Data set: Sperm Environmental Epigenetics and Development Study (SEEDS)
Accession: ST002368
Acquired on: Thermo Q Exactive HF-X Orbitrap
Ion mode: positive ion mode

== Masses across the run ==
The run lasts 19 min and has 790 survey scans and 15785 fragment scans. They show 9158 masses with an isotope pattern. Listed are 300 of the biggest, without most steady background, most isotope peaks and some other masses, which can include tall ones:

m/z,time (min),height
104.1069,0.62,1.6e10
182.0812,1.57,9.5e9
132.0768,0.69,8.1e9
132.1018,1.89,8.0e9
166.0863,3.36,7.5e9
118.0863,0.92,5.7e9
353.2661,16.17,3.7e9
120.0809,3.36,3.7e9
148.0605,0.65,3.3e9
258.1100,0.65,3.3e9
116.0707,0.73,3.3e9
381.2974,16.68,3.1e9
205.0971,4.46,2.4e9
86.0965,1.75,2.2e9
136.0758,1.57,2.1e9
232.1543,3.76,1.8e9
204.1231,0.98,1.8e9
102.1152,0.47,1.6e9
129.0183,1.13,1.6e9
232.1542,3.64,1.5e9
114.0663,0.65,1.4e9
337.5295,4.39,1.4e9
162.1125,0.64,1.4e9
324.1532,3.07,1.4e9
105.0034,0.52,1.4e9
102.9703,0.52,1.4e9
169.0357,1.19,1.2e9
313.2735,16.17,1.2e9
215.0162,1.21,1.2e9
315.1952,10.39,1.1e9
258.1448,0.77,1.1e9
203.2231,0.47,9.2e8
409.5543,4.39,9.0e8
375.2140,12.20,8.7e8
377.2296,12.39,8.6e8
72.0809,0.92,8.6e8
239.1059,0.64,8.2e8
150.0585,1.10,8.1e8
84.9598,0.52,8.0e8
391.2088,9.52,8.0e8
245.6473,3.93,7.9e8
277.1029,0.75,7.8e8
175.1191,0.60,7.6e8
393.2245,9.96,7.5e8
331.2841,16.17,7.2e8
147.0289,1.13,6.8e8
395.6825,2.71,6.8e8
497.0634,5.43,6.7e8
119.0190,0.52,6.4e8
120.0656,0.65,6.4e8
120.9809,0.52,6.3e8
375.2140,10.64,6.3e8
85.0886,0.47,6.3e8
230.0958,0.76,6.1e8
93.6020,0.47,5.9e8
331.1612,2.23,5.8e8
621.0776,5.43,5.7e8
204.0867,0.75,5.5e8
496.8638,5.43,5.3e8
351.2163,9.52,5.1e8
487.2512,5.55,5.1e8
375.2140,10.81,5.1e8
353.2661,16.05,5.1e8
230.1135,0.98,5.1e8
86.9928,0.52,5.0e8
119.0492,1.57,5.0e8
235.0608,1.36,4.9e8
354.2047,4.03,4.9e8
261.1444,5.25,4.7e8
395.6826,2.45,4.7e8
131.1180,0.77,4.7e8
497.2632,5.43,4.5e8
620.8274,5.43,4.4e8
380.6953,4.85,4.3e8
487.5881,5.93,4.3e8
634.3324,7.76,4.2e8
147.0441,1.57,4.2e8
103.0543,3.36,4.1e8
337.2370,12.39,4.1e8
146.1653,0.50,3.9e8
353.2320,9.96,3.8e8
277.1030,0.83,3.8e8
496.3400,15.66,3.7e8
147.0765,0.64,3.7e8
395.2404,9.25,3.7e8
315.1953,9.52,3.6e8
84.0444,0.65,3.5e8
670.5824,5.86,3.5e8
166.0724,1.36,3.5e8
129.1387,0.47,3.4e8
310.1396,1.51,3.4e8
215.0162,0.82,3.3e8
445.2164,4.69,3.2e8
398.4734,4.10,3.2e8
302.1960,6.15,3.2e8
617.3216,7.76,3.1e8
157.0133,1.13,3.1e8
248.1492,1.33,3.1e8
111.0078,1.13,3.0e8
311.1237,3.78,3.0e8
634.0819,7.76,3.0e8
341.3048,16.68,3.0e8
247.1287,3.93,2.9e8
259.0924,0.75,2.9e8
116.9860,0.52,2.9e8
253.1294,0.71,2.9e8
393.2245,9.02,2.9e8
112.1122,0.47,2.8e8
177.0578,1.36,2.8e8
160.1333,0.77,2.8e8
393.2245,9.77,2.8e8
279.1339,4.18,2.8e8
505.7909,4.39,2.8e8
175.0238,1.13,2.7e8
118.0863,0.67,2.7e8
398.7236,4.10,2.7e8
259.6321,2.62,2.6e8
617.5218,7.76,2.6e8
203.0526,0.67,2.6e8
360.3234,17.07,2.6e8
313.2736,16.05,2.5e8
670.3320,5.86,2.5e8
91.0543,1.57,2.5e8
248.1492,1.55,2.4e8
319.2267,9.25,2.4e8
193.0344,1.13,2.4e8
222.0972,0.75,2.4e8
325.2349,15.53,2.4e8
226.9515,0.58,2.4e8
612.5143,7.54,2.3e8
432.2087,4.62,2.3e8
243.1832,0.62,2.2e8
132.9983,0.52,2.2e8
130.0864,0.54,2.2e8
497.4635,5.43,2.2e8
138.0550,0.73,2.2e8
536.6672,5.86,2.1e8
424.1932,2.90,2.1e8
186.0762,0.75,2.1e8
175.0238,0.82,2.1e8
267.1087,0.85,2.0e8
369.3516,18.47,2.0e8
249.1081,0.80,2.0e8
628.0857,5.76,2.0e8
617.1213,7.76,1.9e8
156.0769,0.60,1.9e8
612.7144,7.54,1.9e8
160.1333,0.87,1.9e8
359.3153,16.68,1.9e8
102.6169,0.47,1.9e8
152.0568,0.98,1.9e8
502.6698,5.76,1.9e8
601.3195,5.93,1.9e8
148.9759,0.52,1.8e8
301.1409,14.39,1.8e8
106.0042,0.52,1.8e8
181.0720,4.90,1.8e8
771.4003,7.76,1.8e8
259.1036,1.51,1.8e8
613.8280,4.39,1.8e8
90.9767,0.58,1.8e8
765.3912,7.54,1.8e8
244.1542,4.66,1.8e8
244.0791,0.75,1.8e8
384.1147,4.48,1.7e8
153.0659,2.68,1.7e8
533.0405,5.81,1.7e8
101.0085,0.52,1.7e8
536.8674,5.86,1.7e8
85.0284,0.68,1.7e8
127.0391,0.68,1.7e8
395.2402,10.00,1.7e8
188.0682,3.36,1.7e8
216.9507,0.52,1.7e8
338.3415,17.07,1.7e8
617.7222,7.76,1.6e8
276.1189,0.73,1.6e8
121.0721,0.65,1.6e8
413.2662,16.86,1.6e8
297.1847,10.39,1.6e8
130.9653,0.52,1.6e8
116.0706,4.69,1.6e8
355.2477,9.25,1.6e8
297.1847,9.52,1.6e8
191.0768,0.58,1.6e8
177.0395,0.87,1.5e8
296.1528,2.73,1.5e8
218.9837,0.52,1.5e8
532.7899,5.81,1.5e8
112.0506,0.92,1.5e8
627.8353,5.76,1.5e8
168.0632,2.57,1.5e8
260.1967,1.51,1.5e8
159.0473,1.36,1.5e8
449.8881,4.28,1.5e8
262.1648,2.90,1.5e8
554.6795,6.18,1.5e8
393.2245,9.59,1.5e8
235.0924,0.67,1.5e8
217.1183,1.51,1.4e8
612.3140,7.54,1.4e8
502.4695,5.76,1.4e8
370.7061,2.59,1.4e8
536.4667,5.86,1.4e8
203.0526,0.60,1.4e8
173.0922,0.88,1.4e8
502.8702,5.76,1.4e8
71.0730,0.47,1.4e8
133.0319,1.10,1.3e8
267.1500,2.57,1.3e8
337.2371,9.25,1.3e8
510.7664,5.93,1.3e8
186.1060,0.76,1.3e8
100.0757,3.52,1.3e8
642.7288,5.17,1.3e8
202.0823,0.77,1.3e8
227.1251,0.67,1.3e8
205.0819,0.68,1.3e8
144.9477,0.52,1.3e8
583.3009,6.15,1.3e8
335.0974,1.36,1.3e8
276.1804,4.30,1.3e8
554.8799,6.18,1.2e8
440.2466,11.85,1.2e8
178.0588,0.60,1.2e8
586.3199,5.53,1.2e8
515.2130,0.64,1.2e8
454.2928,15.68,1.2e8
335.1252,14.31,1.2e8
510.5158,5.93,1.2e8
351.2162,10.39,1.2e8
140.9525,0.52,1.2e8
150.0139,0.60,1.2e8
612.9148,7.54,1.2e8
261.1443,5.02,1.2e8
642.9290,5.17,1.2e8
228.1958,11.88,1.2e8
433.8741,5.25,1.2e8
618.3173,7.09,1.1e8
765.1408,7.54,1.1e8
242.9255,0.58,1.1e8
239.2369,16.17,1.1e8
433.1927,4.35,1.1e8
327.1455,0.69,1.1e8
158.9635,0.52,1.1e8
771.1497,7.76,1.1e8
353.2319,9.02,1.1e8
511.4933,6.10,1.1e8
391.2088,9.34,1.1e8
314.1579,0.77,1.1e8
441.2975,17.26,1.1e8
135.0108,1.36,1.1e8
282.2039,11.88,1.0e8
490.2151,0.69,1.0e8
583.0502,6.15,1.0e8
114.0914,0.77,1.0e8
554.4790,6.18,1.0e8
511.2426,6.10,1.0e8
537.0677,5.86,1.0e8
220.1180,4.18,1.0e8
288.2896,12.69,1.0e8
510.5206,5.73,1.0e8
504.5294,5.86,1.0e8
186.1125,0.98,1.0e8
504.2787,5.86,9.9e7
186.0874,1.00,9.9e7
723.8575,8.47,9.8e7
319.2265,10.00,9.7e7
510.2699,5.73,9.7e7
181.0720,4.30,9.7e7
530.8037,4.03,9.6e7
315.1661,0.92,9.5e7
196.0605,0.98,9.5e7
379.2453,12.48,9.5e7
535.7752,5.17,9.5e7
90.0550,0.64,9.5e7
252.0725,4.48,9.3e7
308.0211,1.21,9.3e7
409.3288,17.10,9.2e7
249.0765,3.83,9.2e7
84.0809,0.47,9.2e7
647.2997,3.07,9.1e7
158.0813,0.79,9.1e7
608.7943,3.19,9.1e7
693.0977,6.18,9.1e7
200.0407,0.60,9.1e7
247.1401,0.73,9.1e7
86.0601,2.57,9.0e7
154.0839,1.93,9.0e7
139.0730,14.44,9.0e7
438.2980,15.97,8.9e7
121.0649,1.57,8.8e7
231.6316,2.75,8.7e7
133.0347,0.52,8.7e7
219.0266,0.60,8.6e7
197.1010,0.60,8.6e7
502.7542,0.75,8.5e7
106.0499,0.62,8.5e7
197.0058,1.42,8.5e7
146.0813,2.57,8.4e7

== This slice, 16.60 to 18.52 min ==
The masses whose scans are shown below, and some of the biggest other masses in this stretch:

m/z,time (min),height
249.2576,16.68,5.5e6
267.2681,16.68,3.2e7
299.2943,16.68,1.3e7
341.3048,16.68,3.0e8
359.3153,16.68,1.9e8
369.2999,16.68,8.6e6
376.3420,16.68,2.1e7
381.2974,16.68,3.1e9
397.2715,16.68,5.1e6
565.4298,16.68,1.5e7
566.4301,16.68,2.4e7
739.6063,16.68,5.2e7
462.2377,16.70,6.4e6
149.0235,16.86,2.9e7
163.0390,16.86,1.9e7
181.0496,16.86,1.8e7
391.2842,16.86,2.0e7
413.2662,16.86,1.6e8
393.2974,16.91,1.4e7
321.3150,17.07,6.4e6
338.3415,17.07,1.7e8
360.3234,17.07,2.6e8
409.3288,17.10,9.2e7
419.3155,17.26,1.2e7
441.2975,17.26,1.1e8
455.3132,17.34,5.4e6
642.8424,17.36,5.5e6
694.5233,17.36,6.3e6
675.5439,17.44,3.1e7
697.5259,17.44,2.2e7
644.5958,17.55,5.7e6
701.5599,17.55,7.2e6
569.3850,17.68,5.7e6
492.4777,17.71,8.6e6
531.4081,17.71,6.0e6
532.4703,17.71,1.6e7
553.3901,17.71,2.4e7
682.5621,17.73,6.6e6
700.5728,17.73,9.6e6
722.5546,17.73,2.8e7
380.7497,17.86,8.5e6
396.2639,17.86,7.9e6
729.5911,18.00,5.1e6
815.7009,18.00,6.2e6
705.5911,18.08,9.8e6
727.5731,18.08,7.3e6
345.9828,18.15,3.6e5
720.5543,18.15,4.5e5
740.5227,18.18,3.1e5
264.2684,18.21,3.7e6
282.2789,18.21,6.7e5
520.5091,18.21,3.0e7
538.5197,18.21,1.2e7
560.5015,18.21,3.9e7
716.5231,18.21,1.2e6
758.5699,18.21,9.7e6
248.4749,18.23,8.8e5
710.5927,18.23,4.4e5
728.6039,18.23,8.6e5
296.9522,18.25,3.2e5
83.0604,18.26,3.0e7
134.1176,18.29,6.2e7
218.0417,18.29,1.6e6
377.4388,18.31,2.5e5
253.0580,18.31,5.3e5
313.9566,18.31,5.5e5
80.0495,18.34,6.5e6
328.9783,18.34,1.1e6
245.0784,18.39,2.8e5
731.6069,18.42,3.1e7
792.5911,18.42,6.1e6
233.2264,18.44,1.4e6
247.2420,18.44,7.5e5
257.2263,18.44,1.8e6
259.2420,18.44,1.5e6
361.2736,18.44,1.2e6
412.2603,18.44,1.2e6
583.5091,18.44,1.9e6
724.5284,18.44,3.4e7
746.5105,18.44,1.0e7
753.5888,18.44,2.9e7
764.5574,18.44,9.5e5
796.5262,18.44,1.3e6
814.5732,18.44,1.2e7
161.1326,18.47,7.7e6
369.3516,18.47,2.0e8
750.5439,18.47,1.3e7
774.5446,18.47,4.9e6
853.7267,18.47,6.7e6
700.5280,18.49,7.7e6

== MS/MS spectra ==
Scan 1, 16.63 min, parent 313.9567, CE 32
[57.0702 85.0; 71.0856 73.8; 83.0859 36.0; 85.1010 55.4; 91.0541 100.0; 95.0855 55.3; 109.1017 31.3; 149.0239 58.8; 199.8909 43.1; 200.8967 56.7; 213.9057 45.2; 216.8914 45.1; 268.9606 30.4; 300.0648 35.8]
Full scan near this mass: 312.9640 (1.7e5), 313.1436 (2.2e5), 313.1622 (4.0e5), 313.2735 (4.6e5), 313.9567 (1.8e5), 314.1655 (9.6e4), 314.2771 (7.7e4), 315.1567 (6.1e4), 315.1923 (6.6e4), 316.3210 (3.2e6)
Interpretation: By mass alone: 109.1017 C8H13+, 95.0855 C7H11+, 91.0541 C7H7+, 85.1010 C6H13+, 83.0859 C6H11+, 71.0856 C5H11+, 57.0702 C4H9+. No confident formula. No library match. The spectrum may be mixed.

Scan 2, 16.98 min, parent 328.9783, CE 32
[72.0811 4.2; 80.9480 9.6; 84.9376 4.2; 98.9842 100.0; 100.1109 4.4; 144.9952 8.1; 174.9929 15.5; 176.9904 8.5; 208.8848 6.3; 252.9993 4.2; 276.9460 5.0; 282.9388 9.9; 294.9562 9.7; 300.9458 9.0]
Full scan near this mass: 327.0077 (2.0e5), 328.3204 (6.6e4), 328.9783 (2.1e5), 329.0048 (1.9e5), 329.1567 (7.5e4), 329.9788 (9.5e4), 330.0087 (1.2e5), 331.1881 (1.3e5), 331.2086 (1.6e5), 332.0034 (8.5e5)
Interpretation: Reads as inorganic or metal-containing ion. The spectrum may be mixed.

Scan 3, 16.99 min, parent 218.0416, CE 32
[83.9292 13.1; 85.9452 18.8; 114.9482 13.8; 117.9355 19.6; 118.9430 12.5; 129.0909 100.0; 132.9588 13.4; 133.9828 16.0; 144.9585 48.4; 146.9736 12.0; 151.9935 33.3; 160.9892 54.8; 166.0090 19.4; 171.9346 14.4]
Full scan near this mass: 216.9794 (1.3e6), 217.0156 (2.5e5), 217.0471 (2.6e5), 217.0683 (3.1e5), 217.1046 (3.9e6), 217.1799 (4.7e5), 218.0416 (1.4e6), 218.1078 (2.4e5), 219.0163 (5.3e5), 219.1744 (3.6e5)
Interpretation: Reads as inorganic or metal-containing ion.

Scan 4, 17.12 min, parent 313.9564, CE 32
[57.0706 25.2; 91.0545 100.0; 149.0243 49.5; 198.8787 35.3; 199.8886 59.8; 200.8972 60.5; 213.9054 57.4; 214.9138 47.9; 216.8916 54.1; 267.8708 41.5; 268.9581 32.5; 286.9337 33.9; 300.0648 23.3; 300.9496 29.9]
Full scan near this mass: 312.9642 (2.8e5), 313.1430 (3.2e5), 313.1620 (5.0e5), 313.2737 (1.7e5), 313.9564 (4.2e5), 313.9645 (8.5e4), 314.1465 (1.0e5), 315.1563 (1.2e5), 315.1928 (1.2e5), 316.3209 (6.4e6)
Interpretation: Reads as inorganic or metal-containing ion.

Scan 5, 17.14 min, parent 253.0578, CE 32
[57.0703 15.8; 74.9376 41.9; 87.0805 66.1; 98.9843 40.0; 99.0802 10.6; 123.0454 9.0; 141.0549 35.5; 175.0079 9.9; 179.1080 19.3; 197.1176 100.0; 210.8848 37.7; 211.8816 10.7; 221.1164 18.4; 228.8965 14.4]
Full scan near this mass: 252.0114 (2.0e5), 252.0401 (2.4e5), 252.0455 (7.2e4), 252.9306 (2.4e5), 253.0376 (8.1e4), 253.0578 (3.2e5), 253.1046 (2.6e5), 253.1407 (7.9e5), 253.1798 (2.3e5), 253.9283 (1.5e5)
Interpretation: By mass alone: 141.0549 C7H9O3+, 99.0802 C6H11O+, 87.0805 C5H11O+, 57.0703 C4H9+. No confident formula. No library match. The spectrum may be mixed.

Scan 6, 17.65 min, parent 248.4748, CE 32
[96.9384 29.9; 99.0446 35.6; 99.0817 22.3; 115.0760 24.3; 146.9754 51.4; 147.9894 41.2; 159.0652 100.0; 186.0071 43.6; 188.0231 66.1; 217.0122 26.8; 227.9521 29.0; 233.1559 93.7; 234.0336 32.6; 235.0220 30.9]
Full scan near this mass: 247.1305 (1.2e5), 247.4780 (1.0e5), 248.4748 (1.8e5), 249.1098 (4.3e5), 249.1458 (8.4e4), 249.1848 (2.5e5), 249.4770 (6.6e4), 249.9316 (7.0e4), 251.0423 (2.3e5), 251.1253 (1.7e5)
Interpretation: No confident formula. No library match. The spectrum may be mixed.

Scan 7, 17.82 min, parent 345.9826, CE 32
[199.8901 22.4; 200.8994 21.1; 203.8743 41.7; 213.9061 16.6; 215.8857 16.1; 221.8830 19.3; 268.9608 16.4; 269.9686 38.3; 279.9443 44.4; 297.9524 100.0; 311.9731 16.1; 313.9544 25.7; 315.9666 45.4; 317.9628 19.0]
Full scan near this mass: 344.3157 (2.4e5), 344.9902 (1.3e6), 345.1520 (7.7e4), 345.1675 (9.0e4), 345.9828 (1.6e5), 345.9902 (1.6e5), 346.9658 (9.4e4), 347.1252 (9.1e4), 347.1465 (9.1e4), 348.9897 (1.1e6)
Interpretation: Reads as inorganic or metal-containing ion. The spectrum may be mixed.

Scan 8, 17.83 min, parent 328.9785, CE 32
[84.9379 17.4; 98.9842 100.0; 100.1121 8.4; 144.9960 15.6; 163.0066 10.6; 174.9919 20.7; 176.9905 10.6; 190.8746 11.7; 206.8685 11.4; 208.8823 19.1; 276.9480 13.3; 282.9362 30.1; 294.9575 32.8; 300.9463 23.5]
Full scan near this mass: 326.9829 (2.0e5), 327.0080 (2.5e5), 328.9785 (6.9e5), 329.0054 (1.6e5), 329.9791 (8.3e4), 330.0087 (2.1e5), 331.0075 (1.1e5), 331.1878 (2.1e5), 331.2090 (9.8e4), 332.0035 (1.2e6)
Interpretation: Reads as inorganic or metal-containing ion.

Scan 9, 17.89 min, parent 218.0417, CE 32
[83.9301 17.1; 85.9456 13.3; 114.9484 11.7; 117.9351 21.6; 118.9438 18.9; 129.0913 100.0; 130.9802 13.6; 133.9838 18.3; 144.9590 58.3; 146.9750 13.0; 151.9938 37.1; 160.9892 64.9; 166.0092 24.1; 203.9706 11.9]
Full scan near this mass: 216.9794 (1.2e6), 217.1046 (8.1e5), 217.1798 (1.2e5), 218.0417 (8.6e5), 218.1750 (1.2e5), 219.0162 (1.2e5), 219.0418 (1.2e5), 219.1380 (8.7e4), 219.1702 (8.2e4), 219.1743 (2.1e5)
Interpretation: Reads as inorganic or metal-containing ion.

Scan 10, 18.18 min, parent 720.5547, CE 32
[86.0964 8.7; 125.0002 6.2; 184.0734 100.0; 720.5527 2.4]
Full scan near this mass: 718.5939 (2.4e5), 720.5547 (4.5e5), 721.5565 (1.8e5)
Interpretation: Composition C39H79NO8P+; not identified further. Class: Glycerophospholipids.
Peak formulas, by exact mass: m/z 86.0964 C5H12N+; m/z 125.0002 C2H6O4P+; m/z 184.0734 C5H15NO4P+; m/z 720.5527 C39H79NO8P+ precursor

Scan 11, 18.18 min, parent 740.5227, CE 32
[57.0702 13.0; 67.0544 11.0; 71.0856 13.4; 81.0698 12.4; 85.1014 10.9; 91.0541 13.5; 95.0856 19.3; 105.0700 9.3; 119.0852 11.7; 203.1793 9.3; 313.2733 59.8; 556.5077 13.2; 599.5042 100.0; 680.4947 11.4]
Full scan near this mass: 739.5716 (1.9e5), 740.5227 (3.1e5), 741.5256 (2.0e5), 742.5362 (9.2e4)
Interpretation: C41H75NO8P+; most likely C41H74NO8P as [M+H]+. No structure assigned. Class: Glycerophospholipids.
Peak formulas, by exact mass: m/z 57.0702 C4H9+; m/z 67.0544 C5H7+; m/z 71.0856 C5H11+; m/z 81.0698 C6H9+; m/z 85.1014 C6H13+; m/z 91.0541 C7H7+; m/z 95.0856 C7H11+; m/z 105.0700 C8H9+; m/z 119.0852 C9H11+; m/z 203.1793 C15H23+; m/z 313.2733 C19H37O3+; m/z 556.5077 C37H66NO2+ (C4H9O6P lost); m/z 599.5042 C39H67O4+ (C2H8NO4P lost)

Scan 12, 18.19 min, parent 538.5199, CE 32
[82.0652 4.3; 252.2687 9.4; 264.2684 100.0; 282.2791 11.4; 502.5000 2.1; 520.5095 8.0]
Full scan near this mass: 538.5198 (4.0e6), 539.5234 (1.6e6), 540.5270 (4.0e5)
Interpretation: The fragments point to ceramide: Cer 18:1;O2/16:0, C34H67NO3, [M+H]+. Double-bond positions are not determined.
Peak formulas, by exact mass: m/z 82.0652 C5H8N+; m/z 252.2687 C17H34N+; m/z 264.2684 C18H34N+; m/z 282.2791 C18H36NO+; m/z 520.5095 C34H66NO2+ (H2O lost)

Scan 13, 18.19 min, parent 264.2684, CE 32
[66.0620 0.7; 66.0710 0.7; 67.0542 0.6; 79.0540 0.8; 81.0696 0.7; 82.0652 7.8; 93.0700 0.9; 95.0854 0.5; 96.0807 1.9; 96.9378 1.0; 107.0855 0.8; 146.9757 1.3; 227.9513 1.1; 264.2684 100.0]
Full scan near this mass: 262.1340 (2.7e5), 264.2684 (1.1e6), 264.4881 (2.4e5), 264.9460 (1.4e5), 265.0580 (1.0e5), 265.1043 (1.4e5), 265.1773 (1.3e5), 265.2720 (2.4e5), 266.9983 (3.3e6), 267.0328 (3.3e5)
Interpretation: Comes out with scan 12, whose fragments include this mass, so it may be a piece formed before the scan. From this scan alone: Composition C18H34N+; not identified further. May be an in-source fragment.
Peak formulas, by exact mass: m/z 67.0542 C5H7+ (C13H27N lost); m/z 79.0540 C6H7+ (C12H27N lost); m/z 81.0696 C6H9+ (C12H25N lost); m/z 82.0652 C5H8N+ (C13H26 lost); m/z 93.0700 C7H9+ (C11H25N lost); m/z 95.0854 C7H11+ (C11H23N lost); m/z 96.0807 C6H10N+ (C12H24 lost); m/z 107.0855 C8H11+ (C10H23N lost); m/z 264.2684 C18H34N+ precursor

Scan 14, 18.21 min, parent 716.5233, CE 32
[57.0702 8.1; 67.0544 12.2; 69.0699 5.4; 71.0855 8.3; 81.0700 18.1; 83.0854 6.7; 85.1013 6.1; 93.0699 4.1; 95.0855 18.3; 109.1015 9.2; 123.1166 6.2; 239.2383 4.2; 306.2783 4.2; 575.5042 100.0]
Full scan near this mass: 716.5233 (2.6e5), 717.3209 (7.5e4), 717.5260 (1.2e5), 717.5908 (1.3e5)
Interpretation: [M+H]+ of PE 34:2, C39H74NO8P (rule-based lipid annotation).
Peak formulas, by exact mass: m/z 57.0702 C4H9+; m/z 67.0544 C5H7+; m/z 69.0699 C5H9+; m/z 71.0855 C5H11+; m/z 81.0700 C6H9+; m/z 83.0854 C6H11+; m/z 85.1013 C6H13+; m/z 93.0699 C7H9+; m/z 95.0855 C7H11+; m/z 109.1015 C8H13+; m/z 123.1166 C9H15+; m/z 306.2783 C20H36NO+; m/z 575.5042 C37H67O4+ (C2H8NO4P lost)

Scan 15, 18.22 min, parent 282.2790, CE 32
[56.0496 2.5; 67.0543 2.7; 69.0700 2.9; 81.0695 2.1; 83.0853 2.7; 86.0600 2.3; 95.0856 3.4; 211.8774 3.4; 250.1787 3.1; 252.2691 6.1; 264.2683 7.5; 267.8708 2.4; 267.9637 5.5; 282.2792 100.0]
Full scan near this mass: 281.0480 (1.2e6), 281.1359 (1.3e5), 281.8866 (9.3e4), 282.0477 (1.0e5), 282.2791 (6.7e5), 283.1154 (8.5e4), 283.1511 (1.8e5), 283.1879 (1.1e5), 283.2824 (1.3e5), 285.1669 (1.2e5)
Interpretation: Comes out with scan 12, which has this ion among its fragments, so it may be a piece broken off in the ion source. From this scan alone: Composition C18H36NO+; not identified further. May be an in-source fragment.
Peak formulas, by exact mass: m/z 56.0496 C3H6N+; m/z 67.0543 C5H7+; m/z 69.0700 C5H9+; m/z 81.0695 C6H9+; m/z 83.0853 C6H11+ (C12H25NO lost); m/z 86.0600 C4H8NO+ (C14H28 lost); m/z 95.0856 C7H11+ (C11H25NO lost); m/z 252.2691 C17H34N+ (CH2O lost); m/z 264.2683 C18H34N+ (H2O lost); m/z 282.2792 C18H36NO+ precursor

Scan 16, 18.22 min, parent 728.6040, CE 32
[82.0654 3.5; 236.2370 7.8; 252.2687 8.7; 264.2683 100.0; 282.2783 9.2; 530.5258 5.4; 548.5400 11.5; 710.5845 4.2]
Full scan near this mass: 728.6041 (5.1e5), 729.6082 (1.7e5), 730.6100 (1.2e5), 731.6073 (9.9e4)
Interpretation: The fragments point to hexosylceramide: HexCer 18:1;O2/18:0, C42H81NO8, [M+H]+.
Peak formulas, by exact mass: m/z 236.2370 C16H30N+; m/z 252.2687 C17H34N+; m/z 264.2683 C18H34N+; m/z 548.5400 C36H70NO2+ (C6H12O6 lost)

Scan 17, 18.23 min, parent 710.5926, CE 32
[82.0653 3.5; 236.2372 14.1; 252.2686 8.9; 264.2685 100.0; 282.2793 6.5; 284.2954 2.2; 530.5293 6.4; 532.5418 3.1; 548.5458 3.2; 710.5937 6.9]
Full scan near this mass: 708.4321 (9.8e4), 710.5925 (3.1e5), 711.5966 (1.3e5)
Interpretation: Comes out with scan 16, and together they fit one molecule, C42H81NO8, as [M+H]+ there and [M+H-H2O]+ here. That would make the ion C42H80NO7+.
Peak formulas, by exact mass: m/z 236.2372 C16H30N+; m/z 252.2686 C17H34N+; m/z 264.2685 C18H34N+; m/z 282.2793 C18H36NO+; m/z 530.5293 C36H68NO+ (C6H12O6 lost); m/z 710.5937 C42H80NO7+ precursor

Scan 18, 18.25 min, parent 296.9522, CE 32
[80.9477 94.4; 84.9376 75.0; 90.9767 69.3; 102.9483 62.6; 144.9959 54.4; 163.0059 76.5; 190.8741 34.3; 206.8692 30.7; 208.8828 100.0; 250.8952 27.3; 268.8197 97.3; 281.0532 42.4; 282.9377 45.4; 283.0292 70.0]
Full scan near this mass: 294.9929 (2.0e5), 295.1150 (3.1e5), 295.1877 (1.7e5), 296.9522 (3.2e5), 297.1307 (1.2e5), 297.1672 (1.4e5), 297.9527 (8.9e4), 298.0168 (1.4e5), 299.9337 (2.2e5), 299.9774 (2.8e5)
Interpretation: Reads as inorganic or metal-containing ion.

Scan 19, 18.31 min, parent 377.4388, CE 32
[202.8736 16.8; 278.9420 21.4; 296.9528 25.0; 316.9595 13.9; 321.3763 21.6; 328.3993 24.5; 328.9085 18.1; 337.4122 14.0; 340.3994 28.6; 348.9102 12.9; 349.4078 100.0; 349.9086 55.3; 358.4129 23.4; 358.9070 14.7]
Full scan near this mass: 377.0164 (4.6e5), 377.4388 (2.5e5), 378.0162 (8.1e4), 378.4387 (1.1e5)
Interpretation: Neutral losses: C2H4 to 349.4078. No confident formula. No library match. The spectrum may be mixed.

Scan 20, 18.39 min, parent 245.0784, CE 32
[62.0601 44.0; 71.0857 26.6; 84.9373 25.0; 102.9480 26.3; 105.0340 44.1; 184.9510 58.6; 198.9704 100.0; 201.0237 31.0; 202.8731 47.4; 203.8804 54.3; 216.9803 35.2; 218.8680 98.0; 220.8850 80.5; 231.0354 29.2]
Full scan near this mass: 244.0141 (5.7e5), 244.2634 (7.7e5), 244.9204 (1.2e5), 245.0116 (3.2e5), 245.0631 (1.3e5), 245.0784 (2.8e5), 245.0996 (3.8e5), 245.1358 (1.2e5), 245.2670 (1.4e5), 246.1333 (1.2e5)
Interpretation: By mass alone: 71.0857 C5H11+, 62.0601 C2H8NO+. No confident formula. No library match. The spectrum may be mixed.

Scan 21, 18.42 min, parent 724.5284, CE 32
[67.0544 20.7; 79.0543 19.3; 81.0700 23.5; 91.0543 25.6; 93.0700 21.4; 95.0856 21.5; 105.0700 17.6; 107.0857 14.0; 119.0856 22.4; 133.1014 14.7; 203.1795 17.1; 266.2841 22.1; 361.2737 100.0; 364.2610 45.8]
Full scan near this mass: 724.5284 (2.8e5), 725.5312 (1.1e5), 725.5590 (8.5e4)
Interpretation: Composition C41H75NO7P+; not identified further. Class: Glycerophospholipids.
Peak formulas, by exact mass: m/z 67.0544 C5H7+; m/z 79.0543 C6H7+; m/z 81.0700 C6H9+; m/z 91.0543 C7H7+; m/z 93.0700 C7H9+; m/z 95.0856 C7H11+; m/z 105.0700 C8H9+; m/z 107.0857 C8H11+; m/z 119.0856 C9H11+; m/z 133.1014 C10H13+; m/z 203.1795 C15H23+; m/z 266.2841 C18H36N+; m/z 361.2737 C23H37O3+; m/z 364.2610 C18H39NO4P+

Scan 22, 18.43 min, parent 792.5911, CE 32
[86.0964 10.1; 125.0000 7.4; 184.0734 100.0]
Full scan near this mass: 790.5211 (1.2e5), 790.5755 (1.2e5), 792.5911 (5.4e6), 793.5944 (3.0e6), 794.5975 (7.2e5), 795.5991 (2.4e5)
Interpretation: [M+H]+ of PC O-38:6, C46H82NO7P (rule-based lipid annotation). Sum composition; the individual chains are not resolved.
Peak formulas, by exact mass: m/z 86.0964 C5H12N+; m/z 125.0000 C2H6O4P+; m/z 184.0734 C5H15NO4P+

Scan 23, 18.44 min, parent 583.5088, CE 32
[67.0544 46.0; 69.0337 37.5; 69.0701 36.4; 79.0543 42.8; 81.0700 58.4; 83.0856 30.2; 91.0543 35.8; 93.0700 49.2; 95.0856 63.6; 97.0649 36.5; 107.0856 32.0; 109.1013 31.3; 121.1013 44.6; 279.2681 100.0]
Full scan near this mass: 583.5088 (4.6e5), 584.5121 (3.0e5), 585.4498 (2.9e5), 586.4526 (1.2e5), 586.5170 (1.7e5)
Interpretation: Best ion formula, uncertain: C39H67O3+. Another ion of the same compound would help confirm this.
Peak formulas, by exact mass: m/z 67.0544 C5H7+; m/z 69.0337 C4H5O+; m/z 69.0701 C5H9+; m/z 79.0543 C6H7+; m/z 81.0700 C6H9+; m/z 83.0856 C6H11+; m/z 91.0543 C7H7+; m/z 93.0700 C7H9+; m/z 95.0856 C7H11+; m/z 97.0649 C6H9O+; m/z 107.0856 C8H11+; m/z 109.1013 C8H13+; m/z 121.1013 C9H13+; m/z 279.2681 C19H35O+

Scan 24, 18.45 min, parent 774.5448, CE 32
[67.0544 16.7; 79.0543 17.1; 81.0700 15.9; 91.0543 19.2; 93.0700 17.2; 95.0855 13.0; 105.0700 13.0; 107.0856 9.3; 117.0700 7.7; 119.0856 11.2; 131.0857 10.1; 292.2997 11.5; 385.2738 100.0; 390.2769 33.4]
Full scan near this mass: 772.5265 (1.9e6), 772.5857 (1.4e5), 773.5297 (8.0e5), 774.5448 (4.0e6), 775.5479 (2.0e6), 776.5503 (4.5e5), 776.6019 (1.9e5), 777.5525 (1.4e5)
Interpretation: Tentative: PE O-40:8 (C45H76NO7P, [M+H]+). Class: ether phosphatidylethanolamine.
Peak formulas, by exact mass: m/z 91.0543 C7H7+; m/z 93.0700 C7H9+; m/z 95.0855 C7H11+; m/z 105.0700 C8H9+; m/z 107.0856 C8H11+; m/z 117.0700 C9H9+; m/z 119.0856 C9H11+; m/z 131.0857 C10H11+; m/z 292.2997 C20H38N+; m/z 385.2738 C25H37O3+; m/z 390.2769 C20H41NO4P+

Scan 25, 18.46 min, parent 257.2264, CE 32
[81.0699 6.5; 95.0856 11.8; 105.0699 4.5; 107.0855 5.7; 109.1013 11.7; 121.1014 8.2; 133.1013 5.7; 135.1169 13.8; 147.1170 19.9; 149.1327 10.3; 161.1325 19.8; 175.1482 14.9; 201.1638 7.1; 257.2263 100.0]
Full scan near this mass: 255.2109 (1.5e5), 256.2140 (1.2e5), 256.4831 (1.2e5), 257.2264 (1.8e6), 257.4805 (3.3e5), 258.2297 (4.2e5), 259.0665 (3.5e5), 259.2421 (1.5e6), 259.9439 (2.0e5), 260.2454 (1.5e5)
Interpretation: Composition C19H29+; not identified further. Class: Steroids and steroid derivatives.
Peak formulas, by exact mass: m/z 81.0699 C6H9+ (C13H20 lost); m/z 95.0856 C7H11+ (C12H18 lost); m/z 105.0699 C8H9+ (C11H20 lost); m/z 107.0855 C8H11+ (C11H18 lost); m/z 109.1013 C8H13+ (C11H16 lost); m/z 121.1014 C9H13+ (C10H16 lost); m/z 133.1013 C10H13+ (C9H16 lost); m/z 135.1169 C10H15+ (C9H14 lost); m/z 147.1170 C11H15+ (C8H14 lost); m/z 149.1327 C11H17+ (C8H12 lost); m/z 161.1325 C12H17+ (C7H12 lost); m/z 175.1482 C13H19+ (C6H10 lost); m/z 201.1638 C15H21+ (C4H8 lost); m/z 257.2263 C19H29+ precursor
Ranked candidates: Androstane-3,17-diol, CC12CCC3C(CCC4CC(O)CCC43C)C1CCC2O as [M+H-2H2O]+ 0.10; CC12CCCC1C1CC=C3CC(O)CCC3(C)C1CC2 as [M+H-H2O]+ 0.09; CC12CCCC=C1CCC1C2CCC2(C)C(O)CCC12 as [M+H-H2O]+ 0.09; something else 0.72

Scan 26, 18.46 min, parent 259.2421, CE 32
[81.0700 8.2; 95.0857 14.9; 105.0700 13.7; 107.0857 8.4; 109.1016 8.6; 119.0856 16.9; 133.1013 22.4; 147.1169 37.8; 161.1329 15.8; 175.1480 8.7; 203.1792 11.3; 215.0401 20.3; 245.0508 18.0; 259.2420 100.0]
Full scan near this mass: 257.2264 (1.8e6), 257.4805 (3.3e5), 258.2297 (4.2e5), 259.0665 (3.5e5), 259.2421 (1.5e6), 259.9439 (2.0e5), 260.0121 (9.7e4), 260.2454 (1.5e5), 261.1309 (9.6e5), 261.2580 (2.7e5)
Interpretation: Composition C19H31+; not identified further.
Peak formulas, by exact mass: m/z 81.0700 C6H9+ (C13H22 lost); m/z 95.0857 C7H11+ (C12H20 lost); m/z 105.0700 C8H9+ (C11H22 lost); m/z 107.0857 C8H11+ (C11H20 lost); m/z 109.1016 C8H13+ (C11H18 lost); m/z 119.0856 C9H11+ (C10H20 lost); m/z 133.1013 C10H13+ (C9H18 lost); m/z 147.1169 C11H15+ (C8H16 lost); m/z 161.1329 C12H17+ (C7H14 lost); m/z 175.1480 C13H19+ (C6H12 lost); m/z 203.1792 C15H23+ (C4H8 lost); m/z 259.2420 C19H31+ precursor

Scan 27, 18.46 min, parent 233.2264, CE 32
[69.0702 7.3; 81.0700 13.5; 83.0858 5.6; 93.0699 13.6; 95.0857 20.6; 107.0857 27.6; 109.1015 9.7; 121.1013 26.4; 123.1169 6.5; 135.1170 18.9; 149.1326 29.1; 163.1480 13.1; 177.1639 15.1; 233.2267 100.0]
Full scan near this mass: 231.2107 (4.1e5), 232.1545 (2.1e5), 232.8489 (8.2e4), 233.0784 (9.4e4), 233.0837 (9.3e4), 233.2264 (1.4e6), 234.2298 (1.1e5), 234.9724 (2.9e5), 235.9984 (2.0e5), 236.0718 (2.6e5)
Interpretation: Composition C17H29+; not identified further.
Peak formulas, by exact mass: m/z 69.0702 C5H9+ (C12H20 lost); m/z 81.0700 C6H9+ (C11H20 lost); m/z 83.0858 C6H11+ (C11H18 lost); m/z 93.0699 C7H9+ (C10H20 lost); m/z 95.0857 C7H11+ (C10H18 lost); m/z 107.0857 C8H11+ (C9H18 lost); m/z 109.1015 C8H13+ (C9H16 lost); m/z 121.1013 C9H13+ (C8H16 lost); m/z 123.1169 C9H15+ (C8H14 lost); m/z 135.1170 C10H15+ (C7H14 lost); m/z 149.1326 C11H17+ (C6H12 lost); m/z 163.1480 C12H19+ (C5H10 lost); m/z 177.1639 C13H21+ (C4H8 lost); m/z 233.2267 C17H29+ precursor

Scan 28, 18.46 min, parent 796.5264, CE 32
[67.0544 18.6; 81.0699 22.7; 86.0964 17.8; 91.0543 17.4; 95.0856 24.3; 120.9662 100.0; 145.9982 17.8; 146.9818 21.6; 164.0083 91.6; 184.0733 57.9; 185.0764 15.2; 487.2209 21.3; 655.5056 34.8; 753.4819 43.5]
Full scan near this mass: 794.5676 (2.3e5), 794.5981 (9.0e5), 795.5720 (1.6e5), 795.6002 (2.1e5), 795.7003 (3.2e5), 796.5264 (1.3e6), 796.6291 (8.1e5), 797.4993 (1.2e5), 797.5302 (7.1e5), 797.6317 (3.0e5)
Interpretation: Appears at about the same time as scan 24, and the two masses fit one molecule, C45H76NO7P, as [M+H]+ there and [M+Na]+ here. That would make the ion C45H76NNaO7P+.
Peak formulas, by exact mass: m/z 67.0544 C5H7+; m/z 81.0699 C6H9+; m/z 86.0964 C5H12N+; m/z 91.0543 C7H7+; m/z 95.0856 C7H11+; m/z 145.9982 C2H6NNaO3P+; m/z 146.9818 C2H5NaO4P+; m/z 164.0083 C2H8NNaO4P+; m/z 487.2209 C25H37NaO6P+; m/z 655.5056 C43H68NaO3+ (C2H8NO4P lost); m/z 753.4819 C43H71NaO7P+ (C2H5N lost)

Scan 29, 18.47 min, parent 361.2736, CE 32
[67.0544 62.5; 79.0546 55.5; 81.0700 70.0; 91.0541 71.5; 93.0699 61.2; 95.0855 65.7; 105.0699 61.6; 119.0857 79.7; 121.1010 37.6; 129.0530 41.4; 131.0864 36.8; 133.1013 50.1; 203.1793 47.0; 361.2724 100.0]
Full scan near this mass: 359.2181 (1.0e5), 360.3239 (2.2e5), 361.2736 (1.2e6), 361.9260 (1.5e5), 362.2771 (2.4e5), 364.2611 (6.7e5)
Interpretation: Elutes with scan 21, which has this ion among its fragments, so it may be a piece formed before the scan. Going by this scan only: Composition C23H37O3+; not identified further. May be an in-source fragment.
Peak formulas, by exact mass: m/z 67.0544 C5H7+; m/z 79.0546 C6H7+; m/z 81.0700 C6H9+; m/z 91.0541 C7H7+; m/z 93.0699 C7H9+; m/z 95.0855 C7H11+; m/z 105.0699 C8H9+; m/z 119.0857 C9H11+; m/z 121.1010 C9H13+; m/z 131.0864 C10H11+; m/z 133.1013 C10H13+; m/z 203.1793 C15H23+ (C8H14O3 lost); m/z 361.2724 C23H37O3+ precursor

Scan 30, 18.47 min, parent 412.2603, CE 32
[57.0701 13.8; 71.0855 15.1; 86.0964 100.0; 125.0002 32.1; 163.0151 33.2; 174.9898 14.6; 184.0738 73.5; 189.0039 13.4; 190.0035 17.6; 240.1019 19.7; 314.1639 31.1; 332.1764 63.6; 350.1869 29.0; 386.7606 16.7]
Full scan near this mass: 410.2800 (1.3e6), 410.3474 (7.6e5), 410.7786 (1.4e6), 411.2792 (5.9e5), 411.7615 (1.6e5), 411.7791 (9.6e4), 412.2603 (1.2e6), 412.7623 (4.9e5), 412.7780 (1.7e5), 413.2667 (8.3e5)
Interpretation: By mass alone: 86.0964 C5H12N+, 71.0855 C5H11+, 57.0701 C4H9+. No confident formula. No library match.

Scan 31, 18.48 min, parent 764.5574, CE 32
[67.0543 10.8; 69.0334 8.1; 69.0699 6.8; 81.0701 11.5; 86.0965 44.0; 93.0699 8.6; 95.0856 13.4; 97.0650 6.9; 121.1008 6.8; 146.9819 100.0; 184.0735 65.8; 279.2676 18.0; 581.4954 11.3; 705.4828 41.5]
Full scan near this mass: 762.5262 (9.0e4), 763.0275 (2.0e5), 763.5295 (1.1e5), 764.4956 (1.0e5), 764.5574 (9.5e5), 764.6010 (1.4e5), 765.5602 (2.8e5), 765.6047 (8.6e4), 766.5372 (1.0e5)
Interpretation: C42H80NNaO7P+; most likely C42H80NO7P as [M+Na]+. No structure assigned. Class: Glycerophospholipids.
Peak formulas, by exact mass: m/z 67.0543 C5H7+; m/z 69.0334 C4H5O+; m/z 69.0699 C5H9+; m/z 81.0701 C6H9+; m/z 86.0965 C5H12N+; m/z 93.0699 C7H9+; m/z 95.0856 C7H11+; m/z 97.0650 C6H9O+; m/z 121.1008 C9H13+; m/z 146.9819 C2H5NaO4P+; m/z 279.2676 C19H35O+; m/z 581.4954 C39H65O3+; m/z 705.4828 C39H71NaO7P+ (C3H9N lost)

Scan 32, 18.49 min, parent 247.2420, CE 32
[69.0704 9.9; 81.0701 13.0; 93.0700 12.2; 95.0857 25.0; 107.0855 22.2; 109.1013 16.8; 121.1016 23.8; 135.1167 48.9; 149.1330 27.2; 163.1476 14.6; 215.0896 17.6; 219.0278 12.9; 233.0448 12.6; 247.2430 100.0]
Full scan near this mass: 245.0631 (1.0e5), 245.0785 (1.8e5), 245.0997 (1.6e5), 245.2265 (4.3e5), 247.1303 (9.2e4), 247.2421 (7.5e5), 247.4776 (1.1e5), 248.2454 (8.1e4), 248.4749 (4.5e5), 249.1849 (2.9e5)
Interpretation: Composition C18H31+; not identified further.
Peak formulas, by exact mass: m/z 69.0704 C5H9+ (C13H22 lost); m/z 81.0701 C6H9+ (C12H22 lost); m/z 93.0700 C7H9+ (C11H22 lost); m/z 95.0857 C7H11+ (C11H20 lost); m/z 107.0855 C8H11+ (C10H20 lost); m/z 109.1013 C8H13+ (C10H18 lost); m/z 121.1016 C9H13+ (C9H18 lost); m/z 135.1167 C10H15+ (C8H16 lost); m/z 149.1330 C11H17+ (C7H14 lost); m/z 163.1476 C12H19+ (C6H12 lost); m/z 247.2430 C18H31+ precursor

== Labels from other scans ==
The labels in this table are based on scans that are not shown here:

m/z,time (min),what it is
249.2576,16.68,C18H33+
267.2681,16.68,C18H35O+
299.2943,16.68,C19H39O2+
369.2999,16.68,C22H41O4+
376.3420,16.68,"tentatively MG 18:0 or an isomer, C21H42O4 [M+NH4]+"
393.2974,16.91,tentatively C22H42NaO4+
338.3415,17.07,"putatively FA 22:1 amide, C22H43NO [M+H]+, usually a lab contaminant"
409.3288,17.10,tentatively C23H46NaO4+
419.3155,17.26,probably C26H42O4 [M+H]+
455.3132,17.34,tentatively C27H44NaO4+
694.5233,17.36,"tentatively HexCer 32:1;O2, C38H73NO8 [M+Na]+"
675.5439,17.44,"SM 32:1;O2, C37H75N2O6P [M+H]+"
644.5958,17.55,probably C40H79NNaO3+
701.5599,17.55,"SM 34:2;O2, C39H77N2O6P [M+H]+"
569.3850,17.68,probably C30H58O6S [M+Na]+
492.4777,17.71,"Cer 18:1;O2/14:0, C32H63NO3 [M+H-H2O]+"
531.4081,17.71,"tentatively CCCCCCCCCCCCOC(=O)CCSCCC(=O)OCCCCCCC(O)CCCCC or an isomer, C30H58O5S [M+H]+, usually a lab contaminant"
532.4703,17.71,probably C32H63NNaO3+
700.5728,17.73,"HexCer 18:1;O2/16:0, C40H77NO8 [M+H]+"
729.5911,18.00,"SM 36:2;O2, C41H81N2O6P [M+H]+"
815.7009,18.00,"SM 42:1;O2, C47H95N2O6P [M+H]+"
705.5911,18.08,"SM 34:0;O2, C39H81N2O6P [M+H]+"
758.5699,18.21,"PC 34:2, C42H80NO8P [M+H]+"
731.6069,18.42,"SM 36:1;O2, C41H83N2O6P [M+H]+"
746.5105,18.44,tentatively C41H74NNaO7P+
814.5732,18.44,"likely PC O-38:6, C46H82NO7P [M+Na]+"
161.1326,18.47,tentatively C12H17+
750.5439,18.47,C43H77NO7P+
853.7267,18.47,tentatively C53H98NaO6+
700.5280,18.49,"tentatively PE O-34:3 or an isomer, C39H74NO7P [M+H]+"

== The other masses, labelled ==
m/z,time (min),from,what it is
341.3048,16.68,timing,probably [M+H-H2O]+ of the molecule that gives 376.3420 (tentatively MG 18:0 or an isomer)
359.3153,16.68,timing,probably [M+H]+ of the molecule that gives 376.3420 (tentatively MG 18:0 or an isomer)
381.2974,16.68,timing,probably [M+Na]+ of the molecule that gives 376.3420 (tentatively MG 18:0 or an isomer)
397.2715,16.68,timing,probably [M+K]+ of the molecule that gives 376.3420 (tentatively MG 18:0 or an isomer)
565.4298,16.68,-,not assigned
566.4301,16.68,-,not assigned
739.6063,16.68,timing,probably [2M+Na]+ of the molecule that gives 376.3420 (tentatively MG 18:0 or an isomer)
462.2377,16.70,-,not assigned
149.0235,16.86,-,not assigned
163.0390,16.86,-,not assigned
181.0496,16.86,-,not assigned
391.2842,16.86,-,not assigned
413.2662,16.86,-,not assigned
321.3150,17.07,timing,"probably [M+H-NH3]+ of the molecule that gives 338.3415 (putatively FA 22:1 amide), usually a lab contaminant"
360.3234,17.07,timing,"probably [M+Na]+ of the molecule that gives 338.3415 (putatively FA 22:1 amide), usually a lab contaminant"
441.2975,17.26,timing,probably [M+Na]+ of the molecule that gives 419.3155 (C26H42O4)
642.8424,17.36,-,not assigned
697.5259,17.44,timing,probably [M+Na]+ of the molecule that gives 675.5439 (SM 32:1;O2)
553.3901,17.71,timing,"probably [M+Na]+ of the molecule that gives 531.4081 (tentatively CCCCCCCCCCCCOC(=O)CCSCCC(=O)OCCCCCCC(O)CCCCC or an isomer), usually a lab contaminant"
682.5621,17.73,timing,probably [M+H-H2O]+ of the molecule that gives 700.5728 (HexCer 18:1;O2/16:0)
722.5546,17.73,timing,probably [M+Na]+ of the molecule that gives 700.5728 (HexCer 18:1;O2/16:0)
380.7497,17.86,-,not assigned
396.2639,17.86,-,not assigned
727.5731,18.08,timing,probably [M+Na]+ of the molecule that gives 705.5911 (SM 34:0;O2)
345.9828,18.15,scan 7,probably an inorganic or metal-containing ion
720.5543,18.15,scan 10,C39H79NO8P+
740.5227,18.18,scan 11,probably C41H74NO8P [M+H]+
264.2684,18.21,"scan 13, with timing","C18H34N+, probably an in-source fragment of the molecule that gives 538.5197 (Cer 18:1;O2/16:0)"
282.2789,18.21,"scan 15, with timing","C18H36NO+, probably an in-source fragment of the molecule that gives 538.5197 (Cer 18:1;O2/16:0)"
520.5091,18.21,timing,probably [M+H-H2O]+ of the molecule that gives 538.5197 (Cer 18:1;O2/16:0)
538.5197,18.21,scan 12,"Cer 18:1;O2/16:0, C34H67NO3 [M+H]+"
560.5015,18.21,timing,probably [M+Na]+ of the molecule that gives 538.5197 (Cer 18:1;O2/16:0)
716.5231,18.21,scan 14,"PE 34:2, C39H74NO8P [M+H]+"
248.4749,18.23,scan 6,not assigned
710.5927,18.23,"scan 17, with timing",probably [M+H-H2O]+ of the molecule that gives 728.6039 (HexCer 18:1;O2/18:0)
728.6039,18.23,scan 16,"HexCer 18:1;O2/18:0, C42H81NO8 [M+H]+"
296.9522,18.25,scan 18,probably an inorganic or metal-containing ion
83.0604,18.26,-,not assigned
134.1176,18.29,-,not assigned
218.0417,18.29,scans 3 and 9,probably an inorganic or metal-containing ion
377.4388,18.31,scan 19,not assigned
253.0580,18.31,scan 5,not assigned
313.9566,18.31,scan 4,probably an inorganic or metal-containing ion
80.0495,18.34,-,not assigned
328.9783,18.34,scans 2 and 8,probably an inorganic or metal-containing ion
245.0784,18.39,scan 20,not assigned
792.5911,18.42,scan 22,"PC O-38:6, C46H82NO7P [M+H]+"
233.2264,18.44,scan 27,C17H29+
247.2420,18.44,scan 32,C18H31+
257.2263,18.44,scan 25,C19H29+
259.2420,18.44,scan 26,C19H31+
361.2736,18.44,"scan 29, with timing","C23H37O3+, probably an in-source fragment of the molecule that gives 724.5284 (C41H75NO7P+)"
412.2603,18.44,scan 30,not assigned
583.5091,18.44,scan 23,tentatively C39H67O3+
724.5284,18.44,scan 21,C41H75NO7P+
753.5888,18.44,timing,probably [M+Na]+ of the molecule that gives 731.6069 (SM 36:1;O2)
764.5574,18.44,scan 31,probably C42H80NO7P [M+Na]+
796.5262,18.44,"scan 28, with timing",probably [M+Na]+ of the molecule that gives 774.5446 (tentatively PE O-40:8 or an isomer)
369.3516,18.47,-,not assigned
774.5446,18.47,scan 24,"tentatively PE O-40:8 or an isomer, C45H76NO7P [M+H]+"

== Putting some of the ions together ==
- At 16.68 min, 6 masses probably come from one molecule, tentatively MG 18:0 or an isomer (C21H42O4): 376.3420 [M+NH4]+, 359.3153 [M+H]+, 381.2974 [M+Na]+, 397.2715 [M+K]+, 341.3048 [M+H-H2O]+ and 739.6063 [2M+Na]+.
- At 17.07 min, 3 masses probably come from one molecule, putatively FA 22:1 amide (C22H43NO), usually a lab contaminant: 338.3415 [M+H]+, 360.3234 [M+Na]+ and 321.3150 [M+H-NH3]+.
- At 17.26 min, 2 masses probably come from one molecule, C26H42O4: 419.3155 [M+H]+ and 441.2975 [M+Na]+.
- At 17.44 min, 2 masses probably come from one molecule, SM 32:1;O2 (C37H75N2O6P): 675.5439 [M+H]+ and 697.5259 [M+Na]+.
- At 17.71 min, 2 masses probably come from one molecule, tentatively CCCCCCCCCCCCOC(=O)CCSCCC(=O)OCCCCCCC(O)CCCCC or an isomer (C30H58O5S), usually a lab contaminant: 531.4081 [M+H]+ and 553.3901 [M+Na]+.
- At 17.73 min, 3 masses probably come from one molecule, HexCer 18:1;O2/16:0 (C40H77NO8): 700.5728 [M+H]+, 722.5546 [M+Na]+ and 682.5621 [M+H-H2O]+.
- At 18.08 min, 2 masses probably come from one molecule, SM 34:0;O2 (C39H81N2O6P): 705.5911 [M+H]+ and 727.5731 [M+Na]+.
- At 18.21 min, 5 masses probably come from one molecule, Cer 18:1;O2/16:0 (C34H67NO3): 538.5197 [M+H]+, 560.5015 [M+Na]+, 520.5091 [M+H-H2O]+, 264.2684 fragment and 282.2789 fragment.
- At 18.23 min, 2 masses probably come from one molecule, HexCer 18:1;O2/18:0 (C42H81NO8): 728.6039 [M+H]+ and 710.5927 [M+H-H2O]+.
- At 18.42 min, 2 masses probably come from one molecule, SM 36:1;O2 (C41H83N2O6P): 731.6069 [M+H]+ and 753.5888 [M+Na]+.
- At 18.47 min, 2 masses probably come from one molecule, tentatively PE O-40:8 or an isomer (C45H76NO7P): 774.5446 [M+H]+ and 796.5262 [M+Na]+.